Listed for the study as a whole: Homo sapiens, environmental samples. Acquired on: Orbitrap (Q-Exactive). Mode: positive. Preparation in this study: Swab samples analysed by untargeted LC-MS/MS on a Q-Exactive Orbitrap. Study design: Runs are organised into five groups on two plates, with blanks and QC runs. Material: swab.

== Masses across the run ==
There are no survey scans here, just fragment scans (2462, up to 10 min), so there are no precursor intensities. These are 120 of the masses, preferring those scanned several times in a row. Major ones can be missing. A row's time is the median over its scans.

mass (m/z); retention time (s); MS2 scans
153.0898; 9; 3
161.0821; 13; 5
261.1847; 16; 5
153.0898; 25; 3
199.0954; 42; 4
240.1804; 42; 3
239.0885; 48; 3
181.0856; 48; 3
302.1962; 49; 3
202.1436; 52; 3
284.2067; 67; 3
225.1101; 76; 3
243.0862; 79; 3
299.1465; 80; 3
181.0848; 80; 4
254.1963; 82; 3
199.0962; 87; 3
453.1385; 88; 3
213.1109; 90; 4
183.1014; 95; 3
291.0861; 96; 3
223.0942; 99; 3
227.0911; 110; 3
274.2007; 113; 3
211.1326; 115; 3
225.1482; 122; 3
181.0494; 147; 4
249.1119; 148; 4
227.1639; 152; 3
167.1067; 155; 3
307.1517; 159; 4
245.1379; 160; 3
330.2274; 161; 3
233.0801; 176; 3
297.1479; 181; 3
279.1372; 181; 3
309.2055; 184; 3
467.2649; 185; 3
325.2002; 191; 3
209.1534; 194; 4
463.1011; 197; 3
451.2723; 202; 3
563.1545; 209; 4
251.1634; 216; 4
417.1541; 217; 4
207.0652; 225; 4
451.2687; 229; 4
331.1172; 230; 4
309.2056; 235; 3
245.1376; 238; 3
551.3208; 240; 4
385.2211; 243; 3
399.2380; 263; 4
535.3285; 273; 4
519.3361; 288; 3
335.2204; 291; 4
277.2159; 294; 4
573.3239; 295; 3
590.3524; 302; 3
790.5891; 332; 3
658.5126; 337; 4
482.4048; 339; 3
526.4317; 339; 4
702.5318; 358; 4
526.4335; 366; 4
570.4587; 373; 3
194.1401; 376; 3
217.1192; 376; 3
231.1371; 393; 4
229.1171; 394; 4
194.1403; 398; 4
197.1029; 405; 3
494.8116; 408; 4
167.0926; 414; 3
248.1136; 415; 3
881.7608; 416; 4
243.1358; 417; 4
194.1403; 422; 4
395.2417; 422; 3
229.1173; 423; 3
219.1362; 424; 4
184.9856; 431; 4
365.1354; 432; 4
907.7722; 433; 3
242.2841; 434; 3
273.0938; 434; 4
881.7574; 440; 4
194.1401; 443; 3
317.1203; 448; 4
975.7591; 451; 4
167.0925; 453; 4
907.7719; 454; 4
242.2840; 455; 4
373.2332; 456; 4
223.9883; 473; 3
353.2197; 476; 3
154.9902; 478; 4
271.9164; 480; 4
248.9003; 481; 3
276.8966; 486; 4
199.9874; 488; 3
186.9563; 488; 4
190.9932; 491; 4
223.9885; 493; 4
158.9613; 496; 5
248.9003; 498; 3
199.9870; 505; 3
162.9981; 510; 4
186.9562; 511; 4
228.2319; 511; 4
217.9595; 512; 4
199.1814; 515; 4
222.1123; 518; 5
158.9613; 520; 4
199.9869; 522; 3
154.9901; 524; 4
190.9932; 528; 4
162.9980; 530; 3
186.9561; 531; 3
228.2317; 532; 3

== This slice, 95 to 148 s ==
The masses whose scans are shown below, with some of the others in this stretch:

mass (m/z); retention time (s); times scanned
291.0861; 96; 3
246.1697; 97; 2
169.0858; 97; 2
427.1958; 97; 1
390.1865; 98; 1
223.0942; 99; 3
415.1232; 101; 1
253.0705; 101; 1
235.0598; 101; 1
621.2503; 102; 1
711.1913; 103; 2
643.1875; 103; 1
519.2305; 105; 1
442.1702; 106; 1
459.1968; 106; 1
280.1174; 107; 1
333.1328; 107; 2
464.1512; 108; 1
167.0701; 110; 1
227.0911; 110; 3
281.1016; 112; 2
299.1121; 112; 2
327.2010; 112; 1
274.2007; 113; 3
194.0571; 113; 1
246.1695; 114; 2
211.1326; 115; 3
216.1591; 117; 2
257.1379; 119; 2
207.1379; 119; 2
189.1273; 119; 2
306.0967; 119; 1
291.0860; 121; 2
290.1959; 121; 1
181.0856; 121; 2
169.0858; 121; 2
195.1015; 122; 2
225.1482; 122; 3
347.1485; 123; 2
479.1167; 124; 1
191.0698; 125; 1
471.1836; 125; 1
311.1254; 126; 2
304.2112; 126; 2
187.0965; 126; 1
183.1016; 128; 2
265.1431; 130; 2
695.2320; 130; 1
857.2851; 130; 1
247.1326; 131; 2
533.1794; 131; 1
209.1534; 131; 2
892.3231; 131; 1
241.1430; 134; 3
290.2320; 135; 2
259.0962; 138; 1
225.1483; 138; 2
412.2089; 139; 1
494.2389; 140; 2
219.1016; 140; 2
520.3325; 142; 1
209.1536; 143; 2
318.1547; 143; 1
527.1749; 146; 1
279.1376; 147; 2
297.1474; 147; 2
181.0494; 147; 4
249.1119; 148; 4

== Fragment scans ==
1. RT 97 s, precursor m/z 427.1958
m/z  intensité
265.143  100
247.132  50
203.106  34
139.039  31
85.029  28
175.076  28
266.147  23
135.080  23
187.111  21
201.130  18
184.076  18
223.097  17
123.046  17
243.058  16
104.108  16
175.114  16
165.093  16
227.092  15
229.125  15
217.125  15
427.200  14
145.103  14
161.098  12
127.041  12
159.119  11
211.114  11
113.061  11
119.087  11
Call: Ion C21H31O9+, likely [M+H]+ of C21H30O9; structure open. Estimated probability 0.92.
Peak formulas, by exact mass: 85.029 C4H5O2+; 119.087 C9H11+; 139.039 C7H7O3+; 175.076 C11H11O2+; 187.111 C13H15O+; 203.106 C13H15O2+; 223.097 C12H15O4+; 227.092 C11H15O5+; 247.132 C15H19O3+; 265.143 C15H21O4+; 427.200 precursor

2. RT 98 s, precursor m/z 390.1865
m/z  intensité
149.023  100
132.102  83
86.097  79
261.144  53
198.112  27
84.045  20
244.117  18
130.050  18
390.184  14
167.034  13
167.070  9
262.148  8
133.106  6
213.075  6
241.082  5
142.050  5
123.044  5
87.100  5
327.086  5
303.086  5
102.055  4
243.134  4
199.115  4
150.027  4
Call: Ion C16H28N3O8+, likely [M+H]+ of C16H27N3O8; structure open. Estimated probability 0.96. Likely class: Carboxylic acids and derivatives.
Peak formulas, by exact mass: 84.045 C4H6NO+; 86.097 C5H12N+; 102.055 C4H8NO2+; 123.044 C7H7O2+; 130.050 C5H8NO3+; 132.102 C6H14NO2+; 142.050 C6H8NO3+; 149.023 C8H5O3+; 167.034 C8H7O4+; 167.070 C9H11O3+; 198.112 C10H16NO3+; 241.082 C10H13N2O5+; 243.134 C11H19N2O4+; 244.117 C11H18NO5+; 261.144 C11H21N2O5+; 390.184 precursor
Ranked candidates for C16H27N3O8 [M+H]+: CC(C)CC(NC(=O)CCC(N)C(=O)O)C(=O)NC(CCC(=O)O)C(=O)O 0.23; CC(C)CC(NC(=O)CCC(NC(=O)CCC(N)C(=O)O)C(=O)O)C(=O)O (in silico) 0.16; not listed 0.61

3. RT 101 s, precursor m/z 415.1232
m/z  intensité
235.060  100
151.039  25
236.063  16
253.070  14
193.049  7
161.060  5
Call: Tentative composition C18H23O11+. Estimated probability 0.80.
Peak formulas, by exact mass: 151.039 C8H7O3+; 161.060 C10H9O2+; 193.049 C10H9O4+; 235.060 C12H11O5+; 253.070 C12H13O6+

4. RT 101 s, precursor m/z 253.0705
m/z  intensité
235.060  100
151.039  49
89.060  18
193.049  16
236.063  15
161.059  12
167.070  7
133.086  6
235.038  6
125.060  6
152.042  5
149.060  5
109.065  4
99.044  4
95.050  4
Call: Ion C12H13O6+, likely [M+H]+ of C12H12O6; structure open. Estimated probability 0.94.
Peak formulas, by exact mass: 89.060 C4H9O2+; 99.044 C5H7O2+; 109.065 C7H9O+; 125.060 C7H9O2+; 149.060 C9H9O2+; 151.039 C8H7O3+; 161.059 C10H9O2+ (C2H4O4 lost); 167.070 C9H11O3+ (C3H2O3 lost); 193.049 C10H9O4+ (C2H4O2 lost); 235.060 C12H11O5+ (H2O lost)
Ranked candidates for C12H12O6 [M+H]+: Cc1cc(O)cc2c1C(=O)CC(O)(CC(=O)O)O2 (in silico) 0.10; 5-(2,4-dihydroxy-6-methylphenyl)-3,5-dioxopentanoic acid, Cc1cc(O)cc(O)c1C(=O)CC(=O)CC(=O)O 0.06; CC1(O)CC(=O)c2c(CC(=O)O)cc(O)cc2O1 (in silico) 0.06; not listed 0.78

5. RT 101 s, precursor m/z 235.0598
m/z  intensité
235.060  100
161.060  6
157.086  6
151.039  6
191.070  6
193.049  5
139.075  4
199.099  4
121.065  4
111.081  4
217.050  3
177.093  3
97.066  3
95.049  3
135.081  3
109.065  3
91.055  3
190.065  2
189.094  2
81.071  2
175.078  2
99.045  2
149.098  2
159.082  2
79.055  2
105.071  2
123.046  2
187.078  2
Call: Losses from the precursor: H2O to 217.050, C2H2O to 193.049, CO2 to 191.070, C2H2O3 to 161.060. Small ions: 157.086 C8H13O3+, 121.065 C8H9O+, 111.081 C7H11O+, 109.065 C7H9O+, 95.049 C6H7O+, 91.055 C7H7+. Formula: undetermined. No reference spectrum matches.

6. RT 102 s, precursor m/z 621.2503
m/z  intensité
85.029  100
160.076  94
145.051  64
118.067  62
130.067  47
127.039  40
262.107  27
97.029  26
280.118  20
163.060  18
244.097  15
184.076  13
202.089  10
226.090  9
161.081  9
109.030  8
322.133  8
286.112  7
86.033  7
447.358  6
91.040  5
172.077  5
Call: Tentative composition C26H41N2O15+. This ion alone may not settle the call. Estimated probability 0.84.
Peak formulas, by exact mass: 85.029 C4H5O2+; 91.040 C3H7O3+; 97.029 C5H5O2+; 127.039 C6H7O3+; 160.076 C10H10NO+; 163.060 C6H11O5+; 184.076 C12H10NO+; 244.097 C14H14NO3+; 262.107 C14H16NO4+; 280.118 C14H18NO5+

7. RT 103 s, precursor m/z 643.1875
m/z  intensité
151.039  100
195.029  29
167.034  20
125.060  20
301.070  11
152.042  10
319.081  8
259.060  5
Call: Tentative composition C28H35O17+. Estimated probability 0.80.
Peak formulas, by exact mass: 125.060 C7H9O2+; 151.039 C8H7O3+; 167.034 C8H7O4+; 195.029 C9H7O5+; 259.060 C14H11O5+; 301.070 C16H13O6+; 319.081 C16H15O7+
Ranked candidates for C28H34O17 [M+H]+: Brartemicin, Cc1cc(O)cc(O)c1C(=O)OCC1OC(OC2OC(COC(=O)c3c(C)cc(O)cc3O)C(O)C(O)C2O)C(O)C(O)C1O 0.24; COc1ccc(C(=O)OCC2OC(OC3OC(COC(=O)c4ccc(OC)cc4O)C(O)C(O)C3O)C(O)C(O)C2O)c(O)c1 0.04; not listed 0.72

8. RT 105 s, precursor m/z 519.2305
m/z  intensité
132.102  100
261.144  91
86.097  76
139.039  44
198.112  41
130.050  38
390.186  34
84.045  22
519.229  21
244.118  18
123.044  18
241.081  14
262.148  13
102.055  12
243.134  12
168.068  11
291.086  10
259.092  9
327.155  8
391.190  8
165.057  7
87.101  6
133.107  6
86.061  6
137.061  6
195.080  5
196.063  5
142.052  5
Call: Ion C21H35N4O11+, likely [M+H]+ of C21H34N4O11; structure open. Estimated probability 0.97. Likely class: Carboxylic acids and derivatives.
Peak formulas, by exact mass: 84.045 C4H6NO+; 86.061 C4H8NO+; 86.097 C5H12N+; 102.055 C4H8NO2+; 123.044 C7H7O2+; 130.050 C5H8NO3+; 132.102 C6H14NO2+; 139.039 C7H7O3+; 168.068 C11H8N2+•; 198.112 C10H16NO3+; 241.081 C10H13N2O5+; 243.134 C11H19N2O4+; 244.118 C11H18NO5+; 259.092 C10H15N2O6+; 261.144 C11H21N2O5+; 327.155 C15H23N2O6+; 390.186 C16H28N3O8+; 519.229 precursor
Ranked candidates for C21H34N4O11 [M+H]+: CC(C)CC(NC(=O)CCC(NC(=O)CCC(NC(=O)CCC(N)C(=O)O)C(=O)O)C(=O)O)C(=O)O (in silico) 0.16; not listed 0.84

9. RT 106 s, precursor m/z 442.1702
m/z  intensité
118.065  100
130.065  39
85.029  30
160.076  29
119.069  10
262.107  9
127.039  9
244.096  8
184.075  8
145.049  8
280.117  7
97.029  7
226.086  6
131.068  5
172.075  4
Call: Ion C20H28NO10+, likely [M+H]+ of C20H27NO10; structure open. Estimated probability 0.99.
Peak formulas, by exact mass: 85.029 C4H5O2+; 97.029 C5H5O2+; 118.065 C8H8N+; 127.039 C6H7O3+; 130.065 C9H8N+; 145.049 C6H9O4+; 160.076 C10H10NO+; 172.075 C11H10NO+; 184.075 C12H10NO+; 226.086 C14H12NO2+; 244.096 C14H14NO3+; 262.107 C14H16NO4+; 280.117 C14H18NO5+

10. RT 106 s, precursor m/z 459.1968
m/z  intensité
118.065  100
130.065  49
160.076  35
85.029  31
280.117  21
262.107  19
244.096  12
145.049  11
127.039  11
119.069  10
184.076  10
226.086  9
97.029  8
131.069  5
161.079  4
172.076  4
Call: Appears at about the same time as scan 9, and together they fit one molecule, C20H27NO10, as [M+H]+ there and [M+NH4]+ here. The ion is then C20H31N2O10+.
Peak formulas, by exact mass: 85.029 C4H5O2+; 97.029 C5H5O2+; 118.065 C8H8N+; 127.039 C6H7O3+; 130.065 C9H8N+; 145.049 C6H9O4+; 160.076 C10H10NO+; 172.076 C11H10NO+; 184.076 C12H10NO+; 226.086 C14H12NO2+; 244.096 C14H14NO3+; 262.107 C14H16NO4+; 280.117 C14H18NO5+

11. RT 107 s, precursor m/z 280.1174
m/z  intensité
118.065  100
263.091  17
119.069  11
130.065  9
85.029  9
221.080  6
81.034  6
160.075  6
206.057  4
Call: The ion is C14H18NO5+. Estimated probability 1.00.
Peak formulas, by exact mass: 81.034 C5H5O+; 85.029 C4H5O2+; 118.065 C8H8N+; 130.065 C9H8N+; 160.075 C10H10NO+; 221.080 C12H13O4+ (C2H5NO lost); 263.091 C14H15O5+ (NH3 lost)

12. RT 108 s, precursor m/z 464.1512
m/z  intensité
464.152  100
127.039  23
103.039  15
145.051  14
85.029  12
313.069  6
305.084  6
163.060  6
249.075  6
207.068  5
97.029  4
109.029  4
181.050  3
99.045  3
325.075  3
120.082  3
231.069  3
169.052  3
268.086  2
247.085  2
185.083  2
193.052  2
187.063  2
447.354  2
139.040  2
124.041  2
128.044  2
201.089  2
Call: Appears at about the same time as scan 9, and the two masses fit one molecule, C20H27NO10, as [M+H]+ there and [M+Na]+ here. So this ion is probably C20H27NNaO10+.
Peak formulas, by exact mass: 85.029 C4H5O2+; 97.029 C5H5O2+; 103.039 C4H7O3+; 109.029 C6H5O2+; 127.039 C6H7O3+; 163.060 C6H11O5+; 169.052 C11H7NO+•; 181.050 C9H9O4+; 185.083 C12H11NO+•; 201.089 C11H14NaO2+; 207.068 C14H9NO+•; 231.069 C16H9NO+•; 247.085 C13H13NO4+•; 249.075 C13H13O5+; 305.084 C10H18NaO9+; 313.069 C15H14NaO6+; 464.152 precursor

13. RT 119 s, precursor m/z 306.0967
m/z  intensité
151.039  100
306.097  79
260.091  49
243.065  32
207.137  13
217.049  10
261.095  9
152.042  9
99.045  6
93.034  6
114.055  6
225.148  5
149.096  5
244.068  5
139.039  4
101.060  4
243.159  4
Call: Tentative composition C15H16NO6+. Estimated probability 0.83.
Peak formulas, by exact mass: 93.034 C6H5O+; 99.045 C5H7O2+; 101.060 C5H9O2+; 114.055 C5H8NO2+; 139.039 C7H7O3+; 149.096 C10H13O+; 151.039 C8H7O3+; 217.049 C12H9O4+ (C3H7NO2 lost); 243.065 C14H11O4+ (CH5NO2 lost); 260.091 C14H14NO4+ (CH2O2 lost); 306.097 precursor

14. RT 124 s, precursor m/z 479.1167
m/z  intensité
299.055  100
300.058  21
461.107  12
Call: Losses from the precursor: H2O to 461.107, C6H12O6 to 299.055. Formula: undetermined. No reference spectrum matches. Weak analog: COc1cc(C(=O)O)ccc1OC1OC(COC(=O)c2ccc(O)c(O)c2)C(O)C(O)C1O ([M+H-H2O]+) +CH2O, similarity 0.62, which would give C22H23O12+.

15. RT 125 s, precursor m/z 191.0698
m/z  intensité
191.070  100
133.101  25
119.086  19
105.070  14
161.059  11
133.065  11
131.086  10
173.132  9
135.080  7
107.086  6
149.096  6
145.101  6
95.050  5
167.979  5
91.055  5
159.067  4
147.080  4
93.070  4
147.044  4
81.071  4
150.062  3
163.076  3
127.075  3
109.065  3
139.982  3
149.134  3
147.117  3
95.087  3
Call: The ion is C11H11O3+. Estimated probability 0.96.
Peak formulas, by exact mass: 91.055 C7H7+; 93.070 C7H9+ (C4H2O3 lost); 95.050 C6H7O+ (C5H4O2 lost); 105.070 C8H9+ (C3H2O3 lost); 107.086 C8H11+ (C3O3 lost); 109.065 C7H9O+ (C4H2O2 lost); 119.086 C9H11+ (C2O3 lost); 133.065 C9H9O+ (C2H2O2 lost); 147.044 C9H7O2+ (C2H4O lost); 147.080 C10H11O+ (CO2 lost); 161.059 C10H9O2+ (CH2O lost); 163.076 C10H11O2+ (CO lost); 191.070 precursor

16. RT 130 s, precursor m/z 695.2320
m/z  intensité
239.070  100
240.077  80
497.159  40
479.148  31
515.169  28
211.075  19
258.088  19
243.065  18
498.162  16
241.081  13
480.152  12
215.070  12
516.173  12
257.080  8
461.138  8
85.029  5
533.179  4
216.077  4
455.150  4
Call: Losses from the precursor: C6H12O6 to 515.169. Small ions: 85.029 C4H5O2+. Formula: undetermined. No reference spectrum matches.

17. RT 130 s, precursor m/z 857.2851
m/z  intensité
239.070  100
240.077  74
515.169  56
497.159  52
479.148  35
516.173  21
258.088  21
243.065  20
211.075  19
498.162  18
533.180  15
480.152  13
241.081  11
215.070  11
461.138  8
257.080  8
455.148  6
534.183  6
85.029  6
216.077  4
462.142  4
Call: Tentative composition C42H49O19+. Estimated probability 0.66.
Peak formulas, by exact mass: 85.029 C4H5O2+; 211.075 C14H11O2+; 215.070 C13H11O3+; 239.070 C15H11O3+; 243.065 C14H11O4+; 257.080 C15H13O4+; 455.148 C28H23O6+; 461.138 C30H21O5+; 479.148 C30H23O6+; 497.159 C30H25O7+; 515.169 C30H27O8+; 533.180 C30H29O9+

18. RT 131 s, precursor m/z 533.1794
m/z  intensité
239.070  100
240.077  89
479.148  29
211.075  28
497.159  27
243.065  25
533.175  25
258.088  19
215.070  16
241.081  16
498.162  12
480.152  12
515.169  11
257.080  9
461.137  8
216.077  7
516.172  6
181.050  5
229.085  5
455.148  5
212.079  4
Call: Tentative composition C30H29O9+. This ion alone may not settle the call. Estimated probability 0.73.
Peak formulas, by exact mass: 181.050 C9H9O4+; 211.075 C14H11O2+; 215.070 C13H11O3+; 229.085 C14H13O3+; 239.070 C15H11O3+; 243.065 C14H11O4+; 257.080 C15H13O4+; 258.088 C15H14O4+•; 455.148 C28H23O6+ (C2H6O3 lost); 479.148 C30H23O6+ (3 H2O lost); 497.159 C30H25O7+ (2 H2O lost); 515.169 C30H27O8+ (H2O lost); 533.175 precursor

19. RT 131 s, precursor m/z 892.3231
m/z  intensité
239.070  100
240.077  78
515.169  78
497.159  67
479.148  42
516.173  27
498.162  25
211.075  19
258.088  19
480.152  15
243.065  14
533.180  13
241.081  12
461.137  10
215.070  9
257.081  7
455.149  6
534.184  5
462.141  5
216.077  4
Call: Tentative composition C42H54NO20+. Estimated probability 0.83.
Peak formulas, by exact mass: 211.075 C14H11O2+; 215.070 C13H11O3+; 239.070 C15H11O3+; 243.065 C14H11O4+; 257.081 C15H13O4+; 258.088 C15H14O4+•; 455.149 C28H23O6+; 479.148 C30H23O6+; 515.169 C30H27O8+; 533.180 C30H29O9+

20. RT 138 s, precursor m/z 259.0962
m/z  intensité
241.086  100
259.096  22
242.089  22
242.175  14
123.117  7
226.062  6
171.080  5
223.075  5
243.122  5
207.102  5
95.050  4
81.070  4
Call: Ion C15H15O4+, likely [M+H]+ of C15H14O4; structure open. Estimated probability 0.94.
Peak formulas, by exact mass: 81.070 C6H9+; 95.050 C6H7O+; 171.080 C12H11O+ (C3H4O3 lost); 223.075 C15H11O2+ (2 H2O lost); 241.086 C15H13O3+ (H2O lost); 259.096 precursor
Ranked candidates for C15H14O4 [M+H]+: Okicenone, Cc1cc(O)cc2cc3c(c(O)c12)C(=O)CCC3O 0.07; 3,8,9-trihydroxy-6-methyl-3,4-dihydro-2H-anthracen-1-one, Cc1cc(O)c2c(O)c3c(cc2c1)CC(O)CC3=O 0.03; Beijinchrome D, CC(=O)c1c(O)cc2cccc3c2c1CC(C)(O)O3 0.03; not listed 0.87

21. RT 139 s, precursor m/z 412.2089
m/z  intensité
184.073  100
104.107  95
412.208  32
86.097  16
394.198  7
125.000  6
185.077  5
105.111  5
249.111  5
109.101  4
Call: A weak lead: LPC 9:1;O, C17H34NO8P, [M+H]+. Estimated probability 0.73.
Peak formulas, by exact mass: 86.097 C5H12N+; 104.107 C5H14NO+; 109.101 C8H13+; 125.000 C2H6O4P+; 184.073 C5H15NO4P+; 394.198 C17H33NO7P+ (H2O lost); 412.208 precursor

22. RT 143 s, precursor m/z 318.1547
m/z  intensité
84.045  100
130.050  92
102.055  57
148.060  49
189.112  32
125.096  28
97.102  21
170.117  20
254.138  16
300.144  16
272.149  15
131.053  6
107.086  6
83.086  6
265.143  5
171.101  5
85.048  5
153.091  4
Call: Ion C14H24NO7+, likely [M+H]+ of C14H23NO7; structure open. Estimated probability 1.00. Likely class: Carboxylic acids and derivatives.
Peak formulas, by exact mass: 83.086 C6H11+; 84.045 C4H6NO+; 97.102 C7H13+; 102.055 C4H8NO2+; 107.086 C8H11+; 130.050 C5H8NO3+; 148.060 C5H10NO4+; 153.091 C9H13O2+; 170.117 C9H16NO2+; 171.101 C9H15O3+; 189.112 C9H17O4+; 254.138 C13H20NO4+ (CH2O2 + H2O lost); 272.149 C13H22NO5+ (CH2O2 lost); 300.144 C14H22NO6+ (H2O lost)
Ranked candidates for C14H23NO7 [M+H]+: O=C(O)CCCCCCCC(=O)NC(CCC(=O)O)C(=O)O (in silico) 0.22; not listed 0.78

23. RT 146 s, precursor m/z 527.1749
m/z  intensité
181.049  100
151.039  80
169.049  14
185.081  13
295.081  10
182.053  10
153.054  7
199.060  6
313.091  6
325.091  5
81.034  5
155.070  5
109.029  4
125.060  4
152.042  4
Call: Ion C24H31O13+, likely [M+H]+ of C24H30O13; structure open. Estimated probability 0.99. Likely class: Tannins.
Peak formulas, by exact mass: 81.034 C5H5O+; 109.029 C6H5O2+; 125.060 C7H9O2+; 151.039 C8H7O3+; 153.054 C8H9O3+; 155.070 C8H11O3+; 169.049 C8H9O4+; 181.049 C9H9O4+; 185.081 C9H13O4+; 199.060 C9H11O5+; 295.081 C14H15O7+; 313.091 C14H17O8+; 325.091 C15H17O8+

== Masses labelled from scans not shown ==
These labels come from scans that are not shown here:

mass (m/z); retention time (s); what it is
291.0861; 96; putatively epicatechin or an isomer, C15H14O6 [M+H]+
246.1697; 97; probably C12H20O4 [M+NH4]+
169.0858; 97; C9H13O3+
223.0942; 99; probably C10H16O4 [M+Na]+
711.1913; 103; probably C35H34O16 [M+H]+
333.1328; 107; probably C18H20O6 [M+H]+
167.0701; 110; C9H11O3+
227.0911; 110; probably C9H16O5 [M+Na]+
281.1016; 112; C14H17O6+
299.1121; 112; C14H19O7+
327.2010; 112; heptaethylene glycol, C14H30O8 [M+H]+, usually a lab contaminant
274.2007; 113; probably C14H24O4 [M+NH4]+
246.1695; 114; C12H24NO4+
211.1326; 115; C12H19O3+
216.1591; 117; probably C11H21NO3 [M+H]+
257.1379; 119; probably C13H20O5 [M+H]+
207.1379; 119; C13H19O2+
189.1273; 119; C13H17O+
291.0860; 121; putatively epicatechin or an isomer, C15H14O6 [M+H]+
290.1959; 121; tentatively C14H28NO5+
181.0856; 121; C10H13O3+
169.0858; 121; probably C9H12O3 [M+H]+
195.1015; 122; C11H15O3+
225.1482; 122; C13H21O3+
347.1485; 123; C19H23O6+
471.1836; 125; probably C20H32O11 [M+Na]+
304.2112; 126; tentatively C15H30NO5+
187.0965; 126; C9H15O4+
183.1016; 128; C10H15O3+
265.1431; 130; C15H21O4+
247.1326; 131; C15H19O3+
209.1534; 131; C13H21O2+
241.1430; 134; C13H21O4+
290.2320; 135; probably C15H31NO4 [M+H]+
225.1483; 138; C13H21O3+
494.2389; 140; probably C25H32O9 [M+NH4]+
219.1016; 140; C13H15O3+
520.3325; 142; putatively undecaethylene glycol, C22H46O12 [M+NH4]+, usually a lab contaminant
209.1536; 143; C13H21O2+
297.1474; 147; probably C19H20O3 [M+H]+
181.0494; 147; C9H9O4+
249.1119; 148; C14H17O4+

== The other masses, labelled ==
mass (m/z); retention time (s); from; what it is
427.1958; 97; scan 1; probably C21H30O9 [M+H]+
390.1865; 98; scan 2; probably C16H27N3O8 [M+H]+
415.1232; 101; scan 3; tentatively C18H23O11+
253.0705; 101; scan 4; probably C12H12O6 [M+H]+
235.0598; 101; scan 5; unlabelled
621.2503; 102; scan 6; tentatively C26H41N2O15+
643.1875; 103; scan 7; tentatively C28H35O17+
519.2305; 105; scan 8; probably C21H34N4O11 [M+H]+
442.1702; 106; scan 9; probably C20H27NO10 [M+H]+
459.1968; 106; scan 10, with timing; probably [M+NH4]+ of the molecule that gives 442.1702 (C20H27NO10)
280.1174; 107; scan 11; C14H18NO5+
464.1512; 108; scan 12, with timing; probably [M+Na]+ of the molecule that gives 442.1702 (C20H27NO10)
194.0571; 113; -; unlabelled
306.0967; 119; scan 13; tentatively C15H16NO6+
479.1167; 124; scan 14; unlabelled
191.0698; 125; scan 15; C11H11O3+
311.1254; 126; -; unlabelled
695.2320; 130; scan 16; unlabelled
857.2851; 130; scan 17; tentatively C42H49O19+
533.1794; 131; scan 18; tentatively C30H29O9+
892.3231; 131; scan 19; tentatively C42H54NO20+
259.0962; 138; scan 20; probably C15H14O4 [M+H]+
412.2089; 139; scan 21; tentatively LPC 9:1;O, C17H34NO8P [M+H]+
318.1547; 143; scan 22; probably C14H23NO7 [M+H]+
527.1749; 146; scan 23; probably C24H30O13 [M+H]+
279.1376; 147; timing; probably [M+H-H2O]+ of the molecule that gives 297.1474 (C19H20O3)

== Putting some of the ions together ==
- At 106 s, 3 masses probably come from one molecule, C20H27NO10: 442.1702 [M+H]+, 464.1512 [M+Na]+ and 459.1968 [M+NH4]+.
- At 147 s, 2 masses probably come from one molecule, C19H20O3: 297.1474 [M+H]+ and 279.1376 [M+H-H2O]+.